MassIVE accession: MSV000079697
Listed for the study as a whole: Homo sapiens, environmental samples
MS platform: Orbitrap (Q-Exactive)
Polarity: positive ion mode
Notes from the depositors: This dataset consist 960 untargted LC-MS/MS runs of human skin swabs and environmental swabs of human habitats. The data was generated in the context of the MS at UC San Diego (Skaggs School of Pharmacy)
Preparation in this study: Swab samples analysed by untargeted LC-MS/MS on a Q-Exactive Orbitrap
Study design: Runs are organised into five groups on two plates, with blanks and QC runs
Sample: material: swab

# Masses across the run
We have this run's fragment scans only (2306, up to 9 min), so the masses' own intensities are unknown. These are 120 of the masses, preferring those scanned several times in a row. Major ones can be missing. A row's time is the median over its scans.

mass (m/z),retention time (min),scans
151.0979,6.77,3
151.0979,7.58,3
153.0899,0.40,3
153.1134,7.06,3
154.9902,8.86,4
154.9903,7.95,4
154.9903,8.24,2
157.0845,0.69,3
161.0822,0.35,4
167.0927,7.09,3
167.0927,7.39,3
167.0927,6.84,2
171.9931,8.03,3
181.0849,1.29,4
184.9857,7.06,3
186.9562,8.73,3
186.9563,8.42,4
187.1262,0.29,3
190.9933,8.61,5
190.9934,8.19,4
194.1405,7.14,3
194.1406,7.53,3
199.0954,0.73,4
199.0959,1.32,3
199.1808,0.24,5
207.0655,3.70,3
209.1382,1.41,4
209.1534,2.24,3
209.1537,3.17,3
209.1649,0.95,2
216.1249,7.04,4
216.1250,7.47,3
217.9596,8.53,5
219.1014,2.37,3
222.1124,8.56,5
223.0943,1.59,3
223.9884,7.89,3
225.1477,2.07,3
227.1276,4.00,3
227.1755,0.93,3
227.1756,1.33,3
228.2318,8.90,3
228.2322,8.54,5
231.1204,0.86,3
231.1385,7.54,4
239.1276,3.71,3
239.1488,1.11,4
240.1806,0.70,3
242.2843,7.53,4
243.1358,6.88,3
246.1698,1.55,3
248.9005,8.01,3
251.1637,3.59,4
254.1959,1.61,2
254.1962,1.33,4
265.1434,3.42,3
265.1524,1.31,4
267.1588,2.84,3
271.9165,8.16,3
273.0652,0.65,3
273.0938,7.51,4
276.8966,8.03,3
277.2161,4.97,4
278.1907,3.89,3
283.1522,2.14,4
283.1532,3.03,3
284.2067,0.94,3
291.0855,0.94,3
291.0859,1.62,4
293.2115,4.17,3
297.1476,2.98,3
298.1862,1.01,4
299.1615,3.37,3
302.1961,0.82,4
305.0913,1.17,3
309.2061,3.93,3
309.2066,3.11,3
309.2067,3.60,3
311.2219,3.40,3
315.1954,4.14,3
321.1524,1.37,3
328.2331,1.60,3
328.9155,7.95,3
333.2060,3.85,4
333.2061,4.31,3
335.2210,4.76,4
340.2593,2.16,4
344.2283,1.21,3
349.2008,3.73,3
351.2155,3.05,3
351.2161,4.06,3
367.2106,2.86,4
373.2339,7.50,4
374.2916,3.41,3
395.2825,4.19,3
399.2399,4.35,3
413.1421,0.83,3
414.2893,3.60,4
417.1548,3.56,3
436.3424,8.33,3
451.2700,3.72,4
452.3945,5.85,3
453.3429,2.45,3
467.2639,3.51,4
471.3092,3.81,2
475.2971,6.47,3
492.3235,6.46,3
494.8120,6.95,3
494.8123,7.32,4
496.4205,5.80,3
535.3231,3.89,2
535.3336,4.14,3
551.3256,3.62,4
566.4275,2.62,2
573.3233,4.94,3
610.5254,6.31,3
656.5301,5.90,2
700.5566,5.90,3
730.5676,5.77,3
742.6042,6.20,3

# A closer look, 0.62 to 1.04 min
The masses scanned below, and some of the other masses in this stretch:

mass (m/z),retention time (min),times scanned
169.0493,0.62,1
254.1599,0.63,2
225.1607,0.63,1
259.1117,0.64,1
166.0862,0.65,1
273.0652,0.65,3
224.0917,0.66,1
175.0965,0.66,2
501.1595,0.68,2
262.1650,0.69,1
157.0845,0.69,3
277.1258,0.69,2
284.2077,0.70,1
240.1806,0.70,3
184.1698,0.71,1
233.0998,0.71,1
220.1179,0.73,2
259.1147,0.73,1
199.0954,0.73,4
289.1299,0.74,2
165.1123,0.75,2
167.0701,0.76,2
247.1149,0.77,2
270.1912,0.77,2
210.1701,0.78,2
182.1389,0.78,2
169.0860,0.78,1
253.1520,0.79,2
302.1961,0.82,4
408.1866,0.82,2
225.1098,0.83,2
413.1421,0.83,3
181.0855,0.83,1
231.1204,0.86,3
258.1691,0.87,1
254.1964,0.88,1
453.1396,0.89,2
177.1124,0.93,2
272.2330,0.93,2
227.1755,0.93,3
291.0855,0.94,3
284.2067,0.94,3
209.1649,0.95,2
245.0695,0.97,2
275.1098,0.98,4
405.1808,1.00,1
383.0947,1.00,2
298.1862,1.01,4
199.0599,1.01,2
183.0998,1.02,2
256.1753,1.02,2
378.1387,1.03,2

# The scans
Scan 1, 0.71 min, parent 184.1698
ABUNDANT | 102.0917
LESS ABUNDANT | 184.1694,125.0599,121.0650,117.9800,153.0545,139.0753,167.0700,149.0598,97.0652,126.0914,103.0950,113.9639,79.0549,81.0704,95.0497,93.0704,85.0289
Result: C11H22NO+; most likely C11H21NO as [M+H]+. No structure assigned.
Fragment ions:
184.1694 C11H22NO+ (precursor)
126.0914 C7H12NO+ (loss of C4H10)
102.0917 C5H12NO+ (loss of C6H10)
97.0652 C6H9O+ (loss of C5H13N)
95.0497 C6H7O+
93.0704 C7H9+
81.0704 C6H9+
79.0549 C6H7+

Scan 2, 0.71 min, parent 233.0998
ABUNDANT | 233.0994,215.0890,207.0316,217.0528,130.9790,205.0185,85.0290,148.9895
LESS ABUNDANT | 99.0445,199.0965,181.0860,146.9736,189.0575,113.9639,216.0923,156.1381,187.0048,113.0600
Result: Tentative composition C8H18NaO6+. Another ion of the same compound would help confirm this. Much of the strong signal is not assigned to this ion.

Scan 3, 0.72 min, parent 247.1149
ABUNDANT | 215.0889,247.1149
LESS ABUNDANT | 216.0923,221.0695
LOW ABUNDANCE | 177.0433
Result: Tentative composition C9H20NaO6+. A better scan would help confirm this.
Fragment ions:
247.1149 C9H20NaO6+ (precursor)
215.0889 C8H16NaO5+ (loss of CH4O)

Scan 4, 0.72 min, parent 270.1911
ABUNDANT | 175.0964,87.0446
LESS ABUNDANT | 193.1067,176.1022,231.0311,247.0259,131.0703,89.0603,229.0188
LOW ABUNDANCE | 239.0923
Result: C11H28NO6+; most likely C11H24O6 as [M+NH4]+. No structure assigned. A better scan would help confirm this.
Fragment ions:
193.1067 C8H17O5+
175.0964 C8H15O4+
131.0703 C6H11O3+
89.0603 C4H9O2+
87.0446 C4H7O2+

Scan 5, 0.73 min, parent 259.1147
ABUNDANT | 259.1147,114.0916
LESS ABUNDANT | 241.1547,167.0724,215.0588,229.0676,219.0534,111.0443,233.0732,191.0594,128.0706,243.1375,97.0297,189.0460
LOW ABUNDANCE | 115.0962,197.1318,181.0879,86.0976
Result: No confident match or formula.

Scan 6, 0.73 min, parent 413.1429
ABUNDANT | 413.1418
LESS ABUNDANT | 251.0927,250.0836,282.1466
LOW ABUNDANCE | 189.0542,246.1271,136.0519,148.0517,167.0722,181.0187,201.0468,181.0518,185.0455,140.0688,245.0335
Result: Tentatively COc1cc(CC(O)CO)cc(OC)c1OC1OC(CO)C(O)C(O)C1O or a related isomer (C17H26O10, [M+Na]+).
Fragment ions:
413.1418 C17H26NaO10+ (precursor)
282.1466 C15H22O5+•
251.0927 C13H15O5+
189.0542 C11H9O3+
185.0455 C8H9O5+
148.0517 C9H8O2+•
136.0519 C8H8O2+•

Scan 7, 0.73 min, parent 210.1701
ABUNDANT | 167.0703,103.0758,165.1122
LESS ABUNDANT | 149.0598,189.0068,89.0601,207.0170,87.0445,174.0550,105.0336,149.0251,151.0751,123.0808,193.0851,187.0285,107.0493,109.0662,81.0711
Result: Mass differences fit C2H7N to 165.1122.

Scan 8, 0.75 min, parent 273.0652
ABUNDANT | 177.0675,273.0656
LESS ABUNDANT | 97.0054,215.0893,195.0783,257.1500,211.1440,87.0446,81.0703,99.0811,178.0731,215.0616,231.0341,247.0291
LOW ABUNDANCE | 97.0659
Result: Formula candidates: C14H15ClNaO2+ 0.08. Fragments with one fitting formula: 99.0811 C6H11O+, 87.0446 C4H7O2+, 81.0703 C6H9+.

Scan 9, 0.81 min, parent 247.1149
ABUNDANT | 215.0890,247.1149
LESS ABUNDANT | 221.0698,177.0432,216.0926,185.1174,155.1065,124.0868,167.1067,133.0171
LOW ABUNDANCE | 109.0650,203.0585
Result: Tentative composition C9H20NaO6+. A better scan would help confirm this.
Fragment ions:
247.1149 C9H20NaO6+ (precursor)
215.0890 C8H16NaO5+ (loss of CH4O)
155.1065 C9H15O2+
109.0650 C7H9O+

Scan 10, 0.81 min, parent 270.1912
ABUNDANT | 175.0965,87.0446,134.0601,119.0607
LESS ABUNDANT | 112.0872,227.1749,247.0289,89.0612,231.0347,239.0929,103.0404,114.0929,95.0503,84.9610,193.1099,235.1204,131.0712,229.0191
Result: Tentative composition C11H28NO6+. A better scan would help confirm this.

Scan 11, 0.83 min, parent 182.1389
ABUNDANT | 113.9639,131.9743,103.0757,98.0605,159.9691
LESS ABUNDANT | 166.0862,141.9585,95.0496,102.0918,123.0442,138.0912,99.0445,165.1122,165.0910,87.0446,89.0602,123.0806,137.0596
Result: The ion is C7H20NO4+. Much of the strong signal is not assigned to this ion.

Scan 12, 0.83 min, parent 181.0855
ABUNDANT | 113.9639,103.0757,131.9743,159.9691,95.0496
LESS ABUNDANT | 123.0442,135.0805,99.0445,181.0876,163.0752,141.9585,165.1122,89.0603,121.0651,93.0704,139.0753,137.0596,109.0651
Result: Tentative composition C10H13O3+.

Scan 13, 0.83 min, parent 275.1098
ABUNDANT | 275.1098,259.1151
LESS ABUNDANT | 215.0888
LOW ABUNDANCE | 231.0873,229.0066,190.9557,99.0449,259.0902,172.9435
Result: Tentative composition C10H20NaO7+.

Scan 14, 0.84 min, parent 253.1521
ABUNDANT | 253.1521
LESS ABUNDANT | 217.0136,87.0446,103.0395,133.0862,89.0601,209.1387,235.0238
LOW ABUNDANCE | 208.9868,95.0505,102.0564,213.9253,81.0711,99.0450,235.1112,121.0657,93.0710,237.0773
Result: The ion is C11H22N2NaO3+. Another ion of the same compound would help confirm this.

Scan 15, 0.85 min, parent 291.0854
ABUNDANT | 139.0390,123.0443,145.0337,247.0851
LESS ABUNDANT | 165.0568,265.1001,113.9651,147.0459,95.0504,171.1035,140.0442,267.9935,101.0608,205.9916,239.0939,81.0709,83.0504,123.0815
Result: Tentative composition C15H15O6+.
Fragment ions:
139.0390 C7H7O3+
123.0815 C8H11O+
123.0443 C7H7O2+
101.0608 C5H9O2+
81.0709 C6H9+

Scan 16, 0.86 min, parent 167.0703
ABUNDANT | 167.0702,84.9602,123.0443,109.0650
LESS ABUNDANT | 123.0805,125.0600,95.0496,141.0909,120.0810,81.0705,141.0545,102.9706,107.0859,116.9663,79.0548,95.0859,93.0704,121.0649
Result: Mass differences fit C2H2O to 125.0600, CO2 to 123.0805, C2H2O3 to 93.0704, C3H2O3 to 81.0705. Fragments with one fitting formula: 125.0600 C7H9O2+, 123.0443 C7H7O2+, 109.0650 C7H9O+, 107.0859 C8H11+, 95.0859 C7H11+, 95.0496 C6H7O+, 93.0704 C7H9+, 81.0705 C6H9+, 79.0548 C6H7+.

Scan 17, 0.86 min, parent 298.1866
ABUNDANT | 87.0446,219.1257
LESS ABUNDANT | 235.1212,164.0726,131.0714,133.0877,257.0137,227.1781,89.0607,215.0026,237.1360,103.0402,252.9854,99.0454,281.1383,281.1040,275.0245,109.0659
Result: C12H28NO7+; most likely C12H24O7 as [M+NH4]+. No structure assigned. A better scan would help confirm this.
Possible structures for C12H24O7 [M+NH4]+ (probability):
43% CCOC(=O)COCCOCCOCCOCCO
57% something else
Fragment ions:
131.0714 C6H11O3+
109.0659 C7H9O+
89.0607 C4H9O2+
87.0446 C4H7O2+

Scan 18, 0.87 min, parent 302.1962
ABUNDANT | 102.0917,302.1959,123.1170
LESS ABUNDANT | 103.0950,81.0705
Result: Tentatively CC1(C)CC(OC(=O)CCC(=O)O)CC(C)(C)N1CCO (C15H27NO5, [M+H]+).
Possible structures for C15H27NO5 [M+H]+ (probability):
66% CC1(C)CC(OC(=O)CCC(=O)O)CC(C)(C)N1CCO
5% CC1(C)CC(O)CC(C)(C)N1CCOC(=O)CCC(=O)O
4% CCON1C(C)(C)CC(OC(=O)CCC(=O)O)CC1(C)C
3% CC(O)N1C(C)(C)CC(OC(=O)CCC(=O)O)CC1(C)C
22% something else
Fragment ions:
302.1959 C15H28NO5+ (precursor)
123.1170 C9H15+
102.0917 C5H12NO+
81.0705 C6H9+

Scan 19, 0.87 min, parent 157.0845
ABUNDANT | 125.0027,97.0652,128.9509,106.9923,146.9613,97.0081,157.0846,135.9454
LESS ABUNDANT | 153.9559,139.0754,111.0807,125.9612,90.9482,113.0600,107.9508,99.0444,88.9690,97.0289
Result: Fragments with one fitting formula: 113.0600 C6H9O2+, 111.0807 C7H11O+, 99.0444 C5H7O2+, 97.0652 C6H9O+, 97.0289 C5H5O2+.

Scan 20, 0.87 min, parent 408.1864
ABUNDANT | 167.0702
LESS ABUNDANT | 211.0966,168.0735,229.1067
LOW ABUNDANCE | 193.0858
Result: Appears at about the same time as scan 6, and the two masses fit one molecule, C17H26O10, as [M+Na]+ there and [M+NH4]+ here. Tentatively COc1cc(CC(O)CO)cc(OC)c1OC1OC(CO)C(O)C(O)C1O or a related isomer (C17H26O10, [M+NH4]+).
Fragment ions:
229.1067 C11H17O5+
211.0966 C11H15O4+
193.0858 C11H13O3+
167.0702 C9H11O3+

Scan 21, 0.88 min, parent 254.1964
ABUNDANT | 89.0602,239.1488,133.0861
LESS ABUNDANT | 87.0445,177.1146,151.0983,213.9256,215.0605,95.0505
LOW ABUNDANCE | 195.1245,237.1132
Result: Tentative composition C11H28NO5+.
Fragment ions:
89.0602 C4H9O2+
87.0445 C4H7O2+

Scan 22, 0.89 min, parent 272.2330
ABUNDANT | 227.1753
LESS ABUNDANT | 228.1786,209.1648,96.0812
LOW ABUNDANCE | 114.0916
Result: Formula candidates: C14H30N3O2+ 0.65. Top candidate: [M+H]+ of C14H29N3O2. If C14H30N3O2+: assigned product ions: 227.1753 C12H23N2O2+, 209.1648 C12H21N2O+, 114.0916 C6H12NO+, 96.0812 C6H10N+. Mass differences fit C2H7N to 227.1753.

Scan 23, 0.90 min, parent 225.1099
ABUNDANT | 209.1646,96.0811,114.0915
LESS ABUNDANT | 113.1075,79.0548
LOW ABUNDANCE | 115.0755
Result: Tentative composition C10H18NaO4+. A better scan would help confirm this. Much of the strong signal is not assigned to this ion.

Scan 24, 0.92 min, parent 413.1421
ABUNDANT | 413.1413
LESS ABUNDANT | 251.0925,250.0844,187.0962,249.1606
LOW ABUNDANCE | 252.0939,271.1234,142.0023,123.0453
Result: C17H26NaO10+; most likely C17H26O10 as [M+Na]+. No structure assigned.

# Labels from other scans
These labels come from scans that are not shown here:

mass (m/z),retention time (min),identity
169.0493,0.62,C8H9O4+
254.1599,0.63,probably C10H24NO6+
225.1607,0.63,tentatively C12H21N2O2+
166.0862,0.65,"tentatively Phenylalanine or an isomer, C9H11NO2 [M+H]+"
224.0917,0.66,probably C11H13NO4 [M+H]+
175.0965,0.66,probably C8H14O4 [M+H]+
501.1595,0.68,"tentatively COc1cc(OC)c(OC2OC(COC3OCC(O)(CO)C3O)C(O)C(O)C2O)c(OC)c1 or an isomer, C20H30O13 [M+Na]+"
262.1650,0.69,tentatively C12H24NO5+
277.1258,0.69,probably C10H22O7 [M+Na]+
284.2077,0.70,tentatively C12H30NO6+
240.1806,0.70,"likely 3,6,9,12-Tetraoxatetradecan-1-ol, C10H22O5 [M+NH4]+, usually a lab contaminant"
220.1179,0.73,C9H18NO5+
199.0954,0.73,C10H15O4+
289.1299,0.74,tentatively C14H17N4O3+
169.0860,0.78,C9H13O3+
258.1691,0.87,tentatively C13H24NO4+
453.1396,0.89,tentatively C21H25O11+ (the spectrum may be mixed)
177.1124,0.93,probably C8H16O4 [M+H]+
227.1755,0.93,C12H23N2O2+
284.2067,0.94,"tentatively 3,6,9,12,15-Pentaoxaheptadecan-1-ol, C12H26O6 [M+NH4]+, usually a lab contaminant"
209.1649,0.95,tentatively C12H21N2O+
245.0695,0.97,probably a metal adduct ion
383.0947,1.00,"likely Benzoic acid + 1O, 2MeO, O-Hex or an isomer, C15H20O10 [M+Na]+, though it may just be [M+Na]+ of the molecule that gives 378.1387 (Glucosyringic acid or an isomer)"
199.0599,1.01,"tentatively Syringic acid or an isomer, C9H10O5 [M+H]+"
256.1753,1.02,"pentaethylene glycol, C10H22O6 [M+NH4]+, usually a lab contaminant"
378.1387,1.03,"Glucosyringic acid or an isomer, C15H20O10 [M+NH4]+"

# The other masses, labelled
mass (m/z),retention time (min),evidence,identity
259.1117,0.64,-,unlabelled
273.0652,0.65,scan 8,unlabelled
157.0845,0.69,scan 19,unlabelled
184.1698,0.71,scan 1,probably C11H21NO [M+H]+
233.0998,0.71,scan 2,tentatively C8H18NaO6+ (the spectrum may be mixed)
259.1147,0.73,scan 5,unlabelled
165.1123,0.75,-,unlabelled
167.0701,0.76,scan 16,unlabelled
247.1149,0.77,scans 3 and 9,tentatively C9H20NaO6+
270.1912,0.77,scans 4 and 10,probably C11H24O6 [M+NH4]+
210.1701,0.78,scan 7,unlabelled
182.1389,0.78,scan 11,probably C7H20NO4+ (the spectrum may be mixed)
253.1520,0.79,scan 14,probably C11H22N2NaO3+
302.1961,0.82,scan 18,"tentatively CC1(C)CC(OC(=O)CCC(=O)O)CC(C)(C)N1CCO, C15H27NO5 [M+H]+, usually a lab contaminant"
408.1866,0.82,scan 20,"tentatively COc1cc(CC(O)CO)cc(OC)c1OC1OC(CO)C(O)C(O)C1O or an isomer, C17H26O10 [M+NH4]+"
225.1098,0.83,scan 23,tentatively C10H18NaO4+ (the spectrum may be mixed)
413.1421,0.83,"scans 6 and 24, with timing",probably [M+Na]+ of the molecule that gives 408.1866 (tentatively COc1cc(CC(O)CO)cc(OC)c1OC1OC(CO)C(O)C(O)C1O or an isomer)
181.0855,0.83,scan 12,tentatively C10H13O3+
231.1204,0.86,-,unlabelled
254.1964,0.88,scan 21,tentatively C11H28NO5+
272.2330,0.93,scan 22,unlabelled
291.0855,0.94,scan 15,tentatively C15H15O6+
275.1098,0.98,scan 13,tentatively C10H20NaO7+
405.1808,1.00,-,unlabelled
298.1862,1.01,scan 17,probably C12H24O7 [M+NH4]+
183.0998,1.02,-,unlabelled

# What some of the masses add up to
- At 0.82 min, 2 masses probably come from one molecule, tentatively COc1cc(CC(O)CO)cc(OC)c1OC1OC(CO)C(O)C(O)C1O or an isomer (C17H26O10): 408.1866 [M+NH4]+ and 413.1421 [M+Na]+.